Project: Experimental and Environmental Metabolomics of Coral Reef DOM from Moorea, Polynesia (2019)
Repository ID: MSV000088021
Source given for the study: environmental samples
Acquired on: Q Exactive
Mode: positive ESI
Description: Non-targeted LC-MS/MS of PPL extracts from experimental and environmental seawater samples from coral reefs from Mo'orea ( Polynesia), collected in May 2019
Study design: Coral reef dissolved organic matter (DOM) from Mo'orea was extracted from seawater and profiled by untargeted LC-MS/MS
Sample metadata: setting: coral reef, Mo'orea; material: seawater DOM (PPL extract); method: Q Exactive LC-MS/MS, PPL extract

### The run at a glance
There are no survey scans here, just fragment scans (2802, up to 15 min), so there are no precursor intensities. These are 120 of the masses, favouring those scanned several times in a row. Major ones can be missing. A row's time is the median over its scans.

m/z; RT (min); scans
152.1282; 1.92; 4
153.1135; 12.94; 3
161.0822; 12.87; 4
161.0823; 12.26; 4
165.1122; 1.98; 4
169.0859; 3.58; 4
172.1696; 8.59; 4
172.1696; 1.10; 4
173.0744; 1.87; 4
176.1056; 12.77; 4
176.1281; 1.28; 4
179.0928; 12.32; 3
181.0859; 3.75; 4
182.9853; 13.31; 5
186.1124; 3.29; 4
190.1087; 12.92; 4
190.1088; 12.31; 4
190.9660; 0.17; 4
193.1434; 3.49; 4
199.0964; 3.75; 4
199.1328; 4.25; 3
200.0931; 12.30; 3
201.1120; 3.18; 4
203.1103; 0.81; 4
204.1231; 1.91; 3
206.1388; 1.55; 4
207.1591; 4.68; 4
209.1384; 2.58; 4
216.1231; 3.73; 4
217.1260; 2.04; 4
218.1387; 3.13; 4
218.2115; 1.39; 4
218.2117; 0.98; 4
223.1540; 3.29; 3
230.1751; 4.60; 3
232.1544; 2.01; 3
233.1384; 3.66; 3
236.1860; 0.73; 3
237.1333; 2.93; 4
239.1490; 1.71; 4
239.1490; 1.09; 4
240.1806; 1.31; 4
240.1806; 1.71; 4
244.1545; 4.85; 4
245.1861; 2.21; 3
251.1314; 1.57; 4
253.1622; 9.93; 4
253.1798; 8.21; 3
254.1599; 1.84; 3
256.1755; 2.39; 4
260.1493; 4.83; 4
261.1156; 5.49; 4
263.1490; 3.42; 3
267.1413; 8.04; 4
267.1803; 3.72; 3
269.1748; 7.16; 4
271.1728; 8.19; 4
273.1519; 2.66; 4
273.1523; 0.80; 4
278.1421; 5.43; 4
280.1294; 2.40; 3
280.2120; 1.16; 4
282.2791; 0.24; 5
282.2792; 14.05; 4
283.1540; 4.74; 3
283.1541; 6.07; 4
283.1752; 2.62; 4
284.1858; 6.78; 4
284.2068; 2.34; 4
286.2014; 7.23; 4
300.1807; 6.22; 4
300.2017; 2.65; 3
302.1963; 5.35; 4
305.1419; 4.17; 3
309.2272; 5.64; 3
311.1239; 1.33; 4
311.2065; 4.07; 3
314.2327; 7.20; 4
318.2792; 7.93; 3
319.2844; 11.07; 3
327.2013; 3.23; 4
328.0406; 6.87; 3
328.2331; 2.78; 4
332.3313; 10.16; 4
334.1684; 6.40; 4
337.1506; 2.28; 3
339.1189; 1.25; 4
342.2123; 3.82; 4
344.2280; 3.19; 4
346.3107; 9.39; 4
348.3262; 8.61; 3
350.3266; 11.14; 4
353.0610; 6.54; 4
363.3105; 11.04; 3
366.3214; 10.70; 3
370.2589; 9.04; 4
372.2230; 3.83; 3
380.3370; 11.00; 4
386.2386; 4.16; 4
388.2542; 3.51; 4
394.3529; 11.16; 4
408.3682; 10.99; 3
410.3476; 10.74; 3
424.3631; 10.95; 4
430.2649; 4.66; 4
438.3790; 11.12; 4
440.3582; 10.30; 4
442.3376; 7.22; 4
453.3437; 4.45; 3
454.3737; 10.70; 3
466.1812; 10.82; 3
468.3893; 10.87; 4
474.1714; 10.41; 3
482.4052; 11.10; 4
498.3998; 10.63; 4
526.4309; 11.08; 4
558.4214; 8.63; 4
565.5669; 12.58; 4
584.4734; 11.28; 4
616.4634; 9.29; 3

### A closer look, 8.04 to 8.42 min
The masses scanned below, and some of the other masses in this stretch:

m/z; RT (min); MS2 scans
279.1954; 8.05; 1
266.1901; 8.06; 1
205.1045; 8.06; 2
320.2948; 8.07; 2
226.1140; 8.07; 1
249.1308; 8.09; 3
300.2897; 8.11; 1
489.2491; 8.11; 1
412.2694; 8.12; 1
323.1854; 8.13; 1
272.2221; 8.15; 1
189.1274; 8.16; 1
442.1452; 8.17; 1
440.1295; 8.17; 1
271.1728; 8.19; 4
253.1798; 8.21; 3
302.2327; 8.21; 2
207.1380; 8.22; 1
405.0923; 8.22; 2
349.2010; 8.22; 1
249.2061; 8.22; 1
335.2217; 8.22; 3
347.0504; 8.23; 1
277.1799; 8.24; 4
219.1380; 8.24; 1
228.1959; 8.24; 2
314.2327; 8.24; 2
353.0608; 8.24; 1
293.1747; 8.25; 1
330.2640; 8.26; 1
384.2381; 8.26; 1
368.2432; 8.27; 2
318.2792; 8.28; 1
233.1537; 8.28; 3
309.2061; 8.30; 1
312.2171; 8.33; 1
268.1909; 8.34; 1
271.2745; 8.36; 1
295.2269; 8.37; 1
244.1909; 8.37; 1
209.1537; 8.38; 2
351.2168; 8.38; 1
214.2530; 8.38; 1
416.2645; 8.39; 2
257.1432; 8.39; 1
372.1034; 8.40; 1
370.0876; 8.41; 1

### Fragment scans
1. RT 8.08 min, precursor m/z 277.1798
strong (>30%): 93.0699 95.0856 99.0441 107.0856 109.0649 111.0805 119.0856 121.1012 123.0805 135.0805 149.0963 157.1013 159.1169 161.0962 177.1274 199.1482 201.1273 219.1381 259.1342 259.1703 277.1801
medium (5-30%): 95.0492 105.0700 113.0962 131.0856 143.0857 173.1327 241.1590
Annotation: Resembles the [M+H]+ spectrum of 7alpha-Hydroxydehydrocostus lactone (C=C1CCC2(O)C(=C)C(=O)OC2C2C(=C)CCC12, m/z 247.1329); the precursor differs by +C2H6. Likely C17H24O3, observed as [M+H]+. The scaffold is a hypothesis.
Fragment ions: 93.0699 = C7H9+; 95.0492 = C6H7O+; 95.0856 = C7H11+; 99.0441 = C5H7O2+; 105.0700 = C8H9+; 107.0856 = C8H11+; 109.0649 = C7H9O+; 119.0856 = C9H11+; 121.1012 = C9H13+; 131.0856 = C10H11+; 135.0805 = C9H11O+; 143.0857 = C11H11+; 149.0963 = C10H13O+; 157.1013 = C12H13+; 159.1169 = C12H15+; 173.1327 = C13H17+; 177.1274 = C12H17O+; 201.1273 = C14H17O+; 219.1381 = C14H19O2+; 241.1590 = C17H21O+; 259.1703 = C17H23O2+; 277.1801 = C17H25O3+ (precursor)

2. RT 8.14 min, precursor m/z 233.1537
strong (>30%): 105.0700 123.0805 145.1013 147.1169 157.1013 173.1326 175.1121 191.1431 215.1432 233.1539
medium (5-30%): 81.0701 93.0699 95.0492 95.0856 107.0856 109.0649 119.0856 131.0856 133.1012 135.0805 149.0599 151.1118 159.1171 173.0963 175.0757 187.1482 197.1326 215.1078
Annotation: Composition C15H21O2+; not identified further. (p = 1.00).
Fragment ions: 81.0701 = C6H9+; 93.0699 = C7H9+; 95.0492 = C6H7O+; 95.0856 = C7H11+; 105.0700 = C8H9+; 107.0856 = C8H11+; 109.0649 = C7H9O+; 119.0856 = C9H11+; 131.0856 = C10H11+; 133.1012 = C10H13+; 135.0805 = C9H11O+; 145.1013 = C11H13+; 147.1169 = C11H15+; 149.0599 = C9H9O2+; 151.1118 = C10H15O+; 157.1013 = C12H13+; 159.1171 = C12H15+; 173.0963 = C12H13O+; 173.1326 = C13H17+; 175.0757 = C11H11O2+; 175.1121 = C12H15O+; 187.1482 = C14H19+; 191.1431 = C13H19O+; 197.1326 = C15H17+; 215.1432 = C15H19O+; 233.1539 = C15H21O2+ (precursor)

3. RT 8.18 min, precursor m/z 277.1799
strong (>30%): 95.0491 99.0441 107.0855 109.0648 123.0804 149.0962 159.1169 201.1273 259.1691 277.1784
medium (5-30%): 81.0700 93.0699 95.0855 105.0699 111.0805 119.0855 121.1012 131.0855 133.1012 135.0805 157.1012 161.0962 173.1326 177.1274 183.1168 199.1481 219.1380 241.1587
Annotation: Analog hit: 7alpha-Hydroxydehydrocostus lactone | C=C1CCC2(O)C(=C)C(=O)OC2C2C(=C)CCC12 | [M+H]+ | delta +30.0470 | +C2H6. So [M+H]+ of C17H24O3. The scaffold is a hypothesis.
Fragment ions: 81.0700 = C6H9+; 93.0699 = C7H9+; 95.0491 = C6H7O+; 95.0855 = C7H11+; 99.0441 = C5H7O2+; 105.0699 = C8H9+; 107.0855 = C8H11+; 109.0648 = C7H9O+; 119.0855 = C9H11+; 121.1012 = C9H13+; 131.0855 = C10H11+; 133.1012 = C10H13+; 135.0805 = C9H11O+; 149.0962 = C10H13O+; 157.1012 = C12H13+; 159.1169 = C12H15+; 173.1326 = C13H17+; 177.1274 = C12H17O+; 183.1168 = C14H15+; 201.1273 = C14H17O+; 219.1380 = C14H19O2+; 241.1587 = C17H21O+; 259.1691 = C17H23O2+; 277.1784 = C17H25O3+ (precursor)

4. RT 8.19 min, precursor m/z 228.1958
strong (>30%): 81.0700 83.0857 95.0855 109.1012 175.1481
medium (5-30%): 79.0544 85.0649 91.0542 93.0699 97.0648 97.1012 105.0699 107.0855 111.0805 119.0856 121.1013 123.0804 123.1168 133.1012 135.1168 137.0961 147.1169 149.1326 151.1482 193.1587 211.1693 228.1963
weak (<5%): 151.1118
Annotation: Composition C13H26NO2+; not identified further. (p = 1.00). Class: Fatty Acyls.
Fragment ions: 79.0544 = C6H7+; 81.0700 = C6H9+; 83.0857 = C6H11+; 85.0649 = C5H9O+; 91.0542 = C7H7+; 93.0699 = C7H9+; 95.0855 = C7H11+; 97.0648 = C6H9O+; 97.1012 = C7H13+; 105.0699 = C8H9+; 107.0855 = C8H11+; 109.1012 = C8H13+; 111.0805 = C7H11O+; 119.0856 = C9H11+; 121.1013 = C9H13+; 123.1168 = C9H15+; 133.1012 = C10H13+; 135.1168 = C10H15+; 147.1169 = C11H15+; 149.1326 = C11H17+; 151.1118 = C10H15O+; 151.1482 = C11H19+; 175.1481 = C13H19+; 193.1587 = C13H21O+; 211.1693 = C13H23O2+; 228.1963 = C13H26NO2+ (precursor)

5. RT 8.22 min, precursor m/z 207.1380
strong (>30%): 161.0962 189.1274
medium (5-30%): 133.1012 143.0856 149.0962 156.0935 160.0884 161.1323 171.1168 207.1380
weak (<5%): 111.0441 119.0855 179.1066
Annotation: Composition C13H19O2+; not identified further. (p = 1.00).
Fragment ions: 133.1012 = C10H13+; 143.0856 = C11H11+; 149.0962 = C10H13O+; 161.0962 = C11H13O+; 161.1323 = C12H17+; 171.1168 = C13H15+; 179.1066 = C11H15O2+; 189.1274 = C13H17O+; 207.1380 = C13H19O2+ (precursor)

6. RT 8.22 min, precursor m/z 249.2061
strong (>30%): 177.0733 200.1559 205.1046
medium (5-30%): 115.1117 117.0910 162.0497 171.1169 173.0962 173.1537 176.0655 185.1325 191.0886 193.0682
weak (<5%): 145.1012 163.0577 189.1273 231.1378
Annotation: Ion C13H29O4+, likely [M+H]+ of C13H28O4; structure open. Much of the strong signal is not assigned to this ion.

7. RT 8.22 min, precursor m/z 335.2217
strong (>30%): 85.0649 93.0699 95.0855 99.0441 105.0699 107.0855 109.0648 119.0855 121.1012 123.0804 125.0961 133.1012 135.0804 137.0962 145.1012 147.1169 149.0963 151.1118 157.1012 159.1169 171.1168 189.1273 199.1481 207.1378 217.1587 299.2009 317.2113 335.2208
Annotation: Composition C20H31O4+; not identified further. (p = 1.00).
Fragment ions: 85.0649 = C5H9O+; 93.0699 = C7H9+; 95.0855 = C7H11+; 99.0441 = C5H7O2+; 105.0699 = C8H9+; 107.0855 = C8H11+; 109.0648 = C7H9O+; 119.0855 = C9H11+; 121.1012 = C9H13+; 125.0961 = C8H13O+; 133.1012 = C10H13+; 135.0804 = C9H11O+; 137.0962 = C9H13O+; 145.1012 = C11H13+; 147.1169 = C11H15+; 149.0963 = C10H13O+; 151.1118 = C10H15O+; 157.1012 = C12H13+; 159.1169 = C12H15+; 171.1168 = C13H15+; 189.1273 = C13H17O+; 199.1481 = C15H19+; 207.1378 = C13H19O2+; 217.1587 = C15H21O+; 299.2009 = C20H27O2+; 317.2113 = C20H29O3+; 335.2208 = C20H31O4+ (precursor)

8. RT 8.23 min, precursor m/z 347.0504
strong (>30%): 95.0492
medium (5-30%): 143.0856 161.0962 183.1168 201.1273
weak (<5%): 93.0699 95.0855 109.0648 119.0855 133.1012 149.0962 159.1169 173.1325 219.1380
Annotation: By mass alone: 143.0856 C11H11+, 95.0492 C6H7O+. Candidate ion formulas, none certain: C15H16BrN4O+ 0.32. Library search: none.

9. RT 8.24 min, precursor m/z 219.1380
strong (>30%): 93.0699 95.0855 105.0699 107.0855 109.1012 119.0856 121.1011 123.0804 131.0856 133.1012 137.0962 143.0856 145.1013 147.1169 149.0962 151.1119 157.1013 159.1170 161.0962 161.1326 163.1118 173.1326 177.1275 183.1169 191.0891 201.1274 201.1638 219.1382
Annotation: Composition C14H19O2+; not identified further. (p = 1.00).
Fragment ions: 93.0699 = C7H9+; 95.0855 = C7H11+; 105.0699 = C8H9+; 107.0855 = C8H11+; 109.1012 = C8H13+; 119.0856 = C9H11+; 121.1011 = C9H13+; 131.0856 = C10H11+; 133.1012 = C10H13+; 137.0962 = C9H13O+; 143.0856 = C11H11+; 145.1013 = C11H13+; 147.1169 = C11H15+; 149.0962 = C10H13O+; 151.1119 = C10H15O+; 157.1013 = C12H13+; 159.1170 = C12H15+; 161.0962 = C11H13O+; 161.1326 = C12H17+; 163.1118 = C11H15O+; 173.1326 = C13H17+; 177.1275 = C12H17O+; 183.1169 = C14H15+; 201.1274 = C14H17O+; 219.1382 = C14H19O2+ (precursor)

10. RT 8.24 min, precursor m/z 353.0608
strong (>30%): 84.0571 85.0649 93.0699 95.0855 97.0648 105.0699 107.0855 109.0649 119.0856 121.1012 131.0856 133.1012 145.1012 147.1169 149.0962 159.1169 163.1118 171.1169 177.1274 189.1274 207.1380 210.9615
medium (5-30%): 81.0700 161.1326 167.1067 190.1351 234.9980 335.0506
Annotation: Losses from the precursor: H2O to 335.0506. By mass alone: 149.0962 C10H13O+, 147.1169 C11H15+, 145.1012 C11H13+, 133.1012 C10H13+, 131.0856 C10H11+, 121.1012 C9H13+, 119.0856 C9H11+, 109.0649 C7H9O+, 107.0855 C8H11+, 105.0699 C8H9+, 97.0648 C6H9O+, 95.0855 C7H11+, 93.0699 C7H9+, 85.0649 C5H9O+, 81.0700 C6H9+. No confident formula. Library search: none.

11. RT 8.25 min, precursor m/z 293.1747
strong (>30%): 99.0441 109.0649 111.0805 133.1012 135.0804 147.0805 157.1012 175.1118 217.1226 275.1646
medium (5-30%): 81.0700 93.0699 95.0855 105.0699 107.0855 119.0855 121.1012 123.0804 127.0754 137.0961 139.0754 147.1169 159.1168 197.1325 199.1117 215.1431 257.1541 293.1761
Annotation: Composition C17H25O4+; not identified further. (p = 1.00).
Fragment ions: 81.0700 = C6H9+; 93.0699 = C7H9+; 95.0855 = C7H11+; 99.0441 = C5H7O2+; 105.0699 = C8H9+; 107.0855 = C8H11+; 109.0649 = C7H9O+; 111.0805 = C7H11O+; 119.0855 = C9H11+; 121.1012 = C9H13+; 127.0754 = C7H11O2+; 133.1012 = C10H13+; 135.0804 = C9H11O+; 137.0961 = C9H13O+; 139.0754 = C8H11O2+; 147.0805 = C10H11O+; 147.1169 = C11H15+; 157.1012 = C12H13+; 159.1168 = C12H15+; 175.1118 = C12H15O+; 197.1325 = C15H17+; 199.1117 = C14H15O+; 215.1431 = C15H19O+; 217.1226 = C14H17O2+; 257.1541 = C17H21O2+; 275.1646 = C17H23O3+; 293.1761 = C17H25O4+ (precursor)

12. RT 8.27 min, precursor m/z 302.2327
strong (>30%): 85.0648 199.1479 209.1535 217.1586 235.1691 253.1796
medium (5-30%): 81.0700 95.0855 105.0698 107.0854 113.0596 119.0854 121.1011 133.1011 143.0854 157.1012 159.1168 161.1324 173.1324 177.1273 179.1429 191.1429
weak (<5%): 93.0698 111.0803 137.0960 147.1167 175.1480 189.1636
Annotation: Composition C16H32NO4+; not identified further. (p = 0.99).
Fragment ions: 81.0700 = C6H9+; 85.0648 = C5H9O+; 93.0698 = C7H9+; 95.0855 = C7H11+; 105.0698 = C8H9+; 107.0854 = C8H11+; 111.0803 = C7H11O+; 113.0596 = C6H9O2+; 119.0854 = C9H11+; 121.1011 = C9H13+; 133.1011 = C10H13+; 137.0960 = C9H13O+; 143.0854 = C11H11+; 147.1167 = C11H15+; 157.1012 = C12H13+; 159.1168 = C12H15+; 161.1324 = C12H17+; 173.1324 = C13H17+; 175.1480 = C13H19+; 189.1636 = C14H21+; 191.1429 = C13H19O+; 199.1479 = C15H19+; 209.1535 = C13H21O2+; 217.1586 = C15H21O+; 235.1691 = C15H23O2+; 253.1796 = C15H25O3+

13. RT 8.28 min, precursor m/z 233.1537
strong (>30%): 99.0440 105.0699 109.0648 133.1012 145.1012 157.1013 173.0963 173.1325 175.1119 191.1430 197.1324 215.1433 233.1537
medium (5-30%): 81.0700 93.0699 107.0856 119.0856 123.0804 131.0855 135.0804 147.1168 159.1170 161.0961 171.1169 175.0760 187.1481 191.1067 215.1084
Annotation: Composition C15H21O2+; not identified further. (p = 1.00).
Fragment ions: 81.0700 = C6H9+; 93.0699 = C7H9+; 99.0440 = C5H7O2+; 105.0699 = C8H9+; 107.0856 = C8H11+; 109.0648 = C7H9O+; 119.0856 = C9H11+; 131.0855 = C10H11+; 133.1012 = C10H13+; 135.0804 = C9H11O+; 145.1012 = C11H13+; 147.1168 = C11H15+; 157.1013 = C12H13+; 159.1170 = C12H15+; 161.0961 = C11H13O+; 171.1169 = C13H15+; 173.0963 = C12H13O+; 173.1325 = C13H17+; 175.0760 = C11H11O2+; 175.1119 = C12H15O+; 187.1481 = C14H19+; 191.1067 = C12H15O2+; 191.1430 = C13H19O+; 197.1324 = C15H17+; 215.1433 = C15H19O+; 233.1537 = C15H21O2+ (precursor)

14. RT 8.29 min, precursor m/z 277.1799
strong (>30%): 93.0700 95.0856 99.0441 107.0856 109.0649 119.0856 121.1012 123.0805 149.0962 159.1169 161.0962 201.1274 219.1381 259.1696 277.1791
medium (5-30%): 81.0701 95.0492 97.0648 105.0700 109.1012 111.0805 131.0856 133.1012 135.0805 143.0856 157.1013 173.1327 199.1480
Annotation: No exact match. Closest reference: 7alpha-Hydroxydehydrocostus lactone, C=C1CCC2(O)C(=C)C(=O)OC2C2C(=C)CCC12 ([M+H]+ 247.1329), shifted by +30.0470 (+C2H6). That gives C17H24O3 ([M+H]+). The formula is firmer than the structure.
Fragment ions: 81.0701 = C6H9+; 93.0700 = C7H9+; 95.0492 = C6H7O+; 95.0856 = C7H11+; 97.0648 = C6H9O+; 99.0441 = C5H7O2+; 105.0700 = C8H9+; 107.0856 = C8H11+; 109.0649 = C7H9O+; 109.1012 = C8H13+; 119.0856 = C9H11+; 121.1012 = C9H13+; 131.0856 = C10H11+; 133.1012 = C10H13+; 135.0805 = C9H11O+; 143.0856 = C11H11+; 149.0962 = C10H13O+; 157.1013 = C12H13+; 159.1169 = C12H15+; 173.1327 = C13H17+; 201.1274 = C14H17O+; 219.1381 = C14H19O2+; 259.1696 = C17H23O2+; 277.1791 = C17H25O3+ (precursor)

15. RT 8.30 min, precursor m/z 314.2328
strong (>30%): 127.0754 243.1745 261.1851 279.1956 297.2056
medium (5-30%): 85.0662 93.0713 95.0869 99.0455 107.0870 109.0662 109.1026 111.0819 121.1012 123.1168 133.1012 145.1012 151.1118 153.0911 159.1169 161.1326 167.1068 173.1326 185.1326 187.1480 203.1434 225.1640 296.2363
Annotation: Ion C17H32NO4+, likely [M+NH4]+ of C17H28O4; structure open. (p = 0.98).
Fragment ions: 121.1012 = C9H13+; 123.1168 = C9H15+; 127.0754 = C7H11O2+; 133.1012 = C10H13+; 145.1012 = C11H13+; 151.1118 = C10H15O+; 153.0911 = C9H13O2+; 159.1169 = C12H15+; 161.1326 = C12H17+; 167.1068 = C10H15O2+; 185.1326 = C14H17+; 187.1480 = C14H19+; 203.1434 = C14H19O+; 225.1640 = C17H21+; 243.1745 = C17H23O+; 261.1851 = C17H25O2+; 279.1956 = C17H27O3+; 297.2056 = C17H29O4+

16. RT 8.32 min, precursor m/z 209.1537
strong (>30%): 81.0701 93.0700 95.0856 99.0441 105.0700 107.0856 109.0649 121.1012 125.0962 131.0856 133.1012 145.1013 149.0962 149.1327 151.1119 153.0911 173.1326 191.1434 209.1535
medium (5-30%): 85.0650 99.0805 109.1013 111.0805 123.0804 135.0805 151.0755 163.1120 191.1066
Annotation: Composition C13H21O2+; not identified further. (p = 1.00).
Fragment ions: 81.0701 = C6H9+; 85.0650 = C5H9O+; 93.0700 = C7H9+; 95.0856 = C7H11+; 99.0441 = C5H7O2+; 99.0805 = C6H11O+; 105.0700 = C8H9+; 107.0856 = C8H11+; 109.0649 = C7H9O+; 109.1013 = C8H13+; 111.0805 = C7H11O+; 121.1012 = C9H13+; 125.0962 = C8H13O+; 131.0856 = C10H11+; 133.1012 = C10H13+; 135.0805 = C9H11O+; 145.1013 = C11H13+; 149.0962 = C10H13O+; 149.1327 = C11H17+; 151.0755 = C9H11O2+; 151.1119 = C10H15O+; 153.0911 = C9H13O2+; 163.1120 = C11H15O+; 173.1326 = C13H17+; 191.1434 = C13H19O+; 209.1535 = C13H21O2+ (precursor)

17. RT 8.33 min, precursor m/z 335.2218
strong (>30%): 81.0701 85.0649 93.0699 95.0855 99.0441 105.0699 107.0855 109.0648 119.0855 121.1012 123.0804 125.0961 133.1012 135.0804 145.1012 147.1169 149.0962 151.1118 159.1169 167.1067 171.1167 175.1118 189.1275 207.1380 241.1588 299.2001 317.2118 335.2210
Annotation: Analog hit: FA 18:2;O3 | [M+H-2H2O]+ | delta +42.0106 | +C2H2O. Ion formula C20H31O4+. The formula is firmer than the structure.
Fragment ions: 81.0701 = C6H9+; 93.0699 = C7H9+; 95.0855 = C7H11+; 105.0699 = C8H9+; 107.0855 = C8H11+; 109.0648 = C7H9O+; 119.0855 = C9H11+; 121.1012 = C9H13+; 125.0961 = C8H13O+; 133.1012 = C10H13+; 135.0804 = C9H11O+; 145.1012 = C11H13+; 147.1169 = C11H15+; 149.0962 = C10H13O+; 151.1118 = C10H15O+; 159.1169 = C12H15+; 167.1067 = C10H15O2+; 171.1167 = C13H15+; 175.1118 = C12H15O+; 189.1275 = C13H17O+; 299.2001 = C20H27O2+; 317.2118 = C20H29O3+; 335.2210 = C20H31O4+ (precursor)

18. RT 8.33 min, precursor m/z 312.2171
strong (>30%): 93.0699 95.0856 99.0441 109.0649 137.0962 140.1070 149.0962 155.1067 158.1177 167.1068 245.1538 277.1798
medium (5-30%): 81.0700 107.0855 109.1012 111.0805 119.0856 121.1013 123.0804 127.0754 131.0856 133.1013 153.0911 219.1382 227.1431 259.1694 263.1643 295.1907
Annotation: Composition C17H30NO4+; not identified further. (p = 1.00).
Fragment ions: 81.0700 = C6H9+; 93.0699 = C7H9+; 95.0856 = C7H11+; 99.0441 = C5H7O2+; 107.0855 = C8H11+; 109.0649 = C7H9O+; 109.1012 = C8H13+; 111.0805 = C7H11O+; 119.0856 = C9H11+; 121.1013 = C9H13+; 127.0754 = C7H11O2+; 131.0856 = C10H11+; 133.1013 = C10H13+; 137.0962 = C9H13O+; 149.0962 = C10H13O+; 153.0911 = C9H13O2+; 155.1067 = C9H15O2+; 158.1177 = C8H16NO2+; 167.1068 = C10H15O2+; 219.1382 = C14H19O2+; 227.1431 = C16H19O+; 245.1538 = C16H21O2+; 259.1694 = C17H23O2+; 263.1643 = C16H23O3+; 277.1798 = C17H25O3+; 295.1907 = C17H27O4+

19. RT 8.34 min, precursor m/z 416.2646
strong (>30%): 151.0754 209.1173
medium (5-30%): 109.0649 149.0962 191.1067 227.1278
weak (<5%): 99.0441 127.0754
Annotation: Composition C21H38NO7+; not identified further. (p = 0.99).
Fragment ions: 99.0441 = C5H7O2+; 109.0649 = C7H9O+; 127.0754 = C7H11O2+; 149.0962 = C10H13O+; 151.0754 = C9H11O2+; 191.1067 = C12H15O2+; 209.1173 = C12H17O3+; 227.1278 = C12H19O4+

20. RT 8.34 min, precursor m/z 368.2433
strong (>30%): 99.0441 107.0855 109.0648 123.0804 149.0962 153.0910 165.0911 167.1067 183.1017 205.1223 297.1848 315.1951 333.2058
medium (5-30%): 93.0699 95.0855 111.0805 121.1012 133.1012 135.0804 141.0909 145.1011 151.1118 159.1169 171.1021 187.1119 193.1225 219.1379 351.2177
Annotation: Ion C20H34NO5+, likely [M+NH4]+ of C20H30O5; structure open. (p = 0.95).
Fragment ions: 93.0699 = C7H9+; 95.0855 = C7H11+; 99.0441 = C5H7O2+; 107.0855 = C8H11+; 109.0648 = C7H9O+; 111.0805 = C7H11O+; 121.1012 = C9H13+; 133.1012 = C10H13+; 135.0804 = C9H11O+; 141.0909 = C8H13O2+; 145.1011 = C11H13+; 149.0962 = C10H13O+; 151.1118 = C10H15O+; 153.0910 = C9H13O2+; 159.1169 = C12H15+; 165.0911 = C10H13O2+; 167.1067 = C10H15O2+; 171.1021 = C9H15O3+; 183.1017 = C10H15O3+; 187.1119 = C13H15O+; 193.1225 = C12H17O2+; 205.1223 = C13H17O2+; 219.1379 = C14H19O2+; 297.1848 = C20H25O2+; 315.1951 = C20H27O3+; 333.2058 = C20H29O4+; 351.2177 = C20H31O5+

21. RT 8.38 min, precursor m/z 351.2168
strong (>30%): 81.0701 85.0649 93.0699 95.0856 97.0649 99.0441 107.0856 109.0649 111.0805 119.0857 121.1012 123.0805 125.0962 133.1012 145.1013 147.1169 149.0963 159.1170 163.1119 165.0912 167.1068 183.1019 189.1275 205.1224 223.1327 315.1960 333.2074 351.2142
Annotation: Losses from the precursor: H2O to 333.2074, 2 H2O to 315.1960. By mass alone: 167.1068 C10H15O2+, 165.0912 C10H13O2+, 163.1119 C11H15O+, 159.1170 C12H15+, 149.0963 C10H13O+, 147.1169 C11H15+, 145.1013 C11H13+, 133.1012 C10H13+, 125.0962 C8H13O+, 121.1012 C9H13+, 119.0857 C9H11+, 111.0805 C7H11O+, 109.0649 C7H9O+, 107.0856 C8H11+, 99.0441 C5H7O2+, 97.0649 C6H9O+, 95.0856 C7H11+, 93.0699 C7H9+, 85.0649 C5H9O+, 81.0701 C6H9+. No confident formula. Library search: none.

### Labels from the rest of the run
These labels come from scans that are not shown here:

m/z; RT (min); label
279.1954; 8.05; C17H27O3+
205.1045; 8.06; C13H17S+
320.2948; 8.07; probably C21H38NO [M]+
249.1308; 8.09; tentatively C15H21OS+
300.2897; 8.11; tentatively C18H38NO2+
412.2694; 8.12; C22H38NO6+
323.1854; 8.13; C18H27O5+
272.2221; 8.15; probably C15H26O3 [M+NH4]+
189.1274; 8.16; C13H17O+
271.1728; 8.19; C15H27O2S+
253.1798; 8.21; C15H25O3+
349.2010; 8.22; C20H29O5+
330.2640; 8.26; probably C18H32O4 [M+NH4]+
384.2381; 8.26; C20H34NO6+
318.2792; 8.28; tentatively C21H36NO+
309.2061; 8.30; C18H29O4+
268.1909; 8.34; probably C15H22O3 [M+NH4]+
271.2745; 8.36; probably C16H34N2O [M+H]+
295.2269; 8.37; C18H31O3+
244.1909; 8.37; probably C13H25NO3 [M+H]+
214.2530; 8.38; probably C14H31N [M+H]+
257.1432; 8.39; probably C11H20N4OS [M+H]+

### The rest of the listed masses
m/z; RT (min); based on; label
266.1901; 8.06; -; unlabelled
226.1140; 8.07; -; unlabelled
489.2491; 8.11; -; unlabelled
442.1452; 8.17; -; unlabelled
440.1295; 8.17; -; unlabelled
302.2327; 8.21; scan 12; C16H32NO4+
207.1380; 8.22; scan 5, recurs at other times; C13H19O2+ (perhaps background, or a peak's tail)
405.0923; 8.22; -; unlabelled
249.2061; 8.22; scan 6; probably C13H28O4 [M+H]+ (the spectrum may be mixed)
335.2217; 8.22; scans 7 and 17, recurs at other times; C20H31O4+ (perhaps background, or a peak's tail)
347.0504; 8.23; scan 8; unlabelled
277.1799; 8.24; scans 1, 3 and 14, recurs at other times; probably C17H24O3 [M+H]+ (perhaps background, or a peak's tail)
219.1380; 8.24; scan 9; C14H19O2+
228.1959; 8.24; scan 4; C13H26NO2+
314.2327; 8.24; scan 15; probably C17H28O4 [M+NH4]+
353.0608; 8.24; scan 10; unlabelled
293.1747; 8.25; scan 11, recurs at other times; C17H25O4+ (perhaps background, or a peak's tail)
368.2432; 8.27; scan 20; probably C20H30O5 [M+NH4]+
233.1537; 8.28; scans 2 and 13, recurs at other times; C15H21O2+ (perhaps background, or a peak's tail)
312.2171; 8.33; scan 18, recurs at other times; C17H30NO4+ (perhaps background, or a peak's tail)
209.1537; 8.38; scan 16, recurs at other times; C13H21O2+ (perhaps background, or a peak's tail)
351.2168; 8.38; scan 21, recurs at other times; unlabelled (perhaps background, or a peak's tail)
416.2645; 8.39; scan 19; C21H38NO7+
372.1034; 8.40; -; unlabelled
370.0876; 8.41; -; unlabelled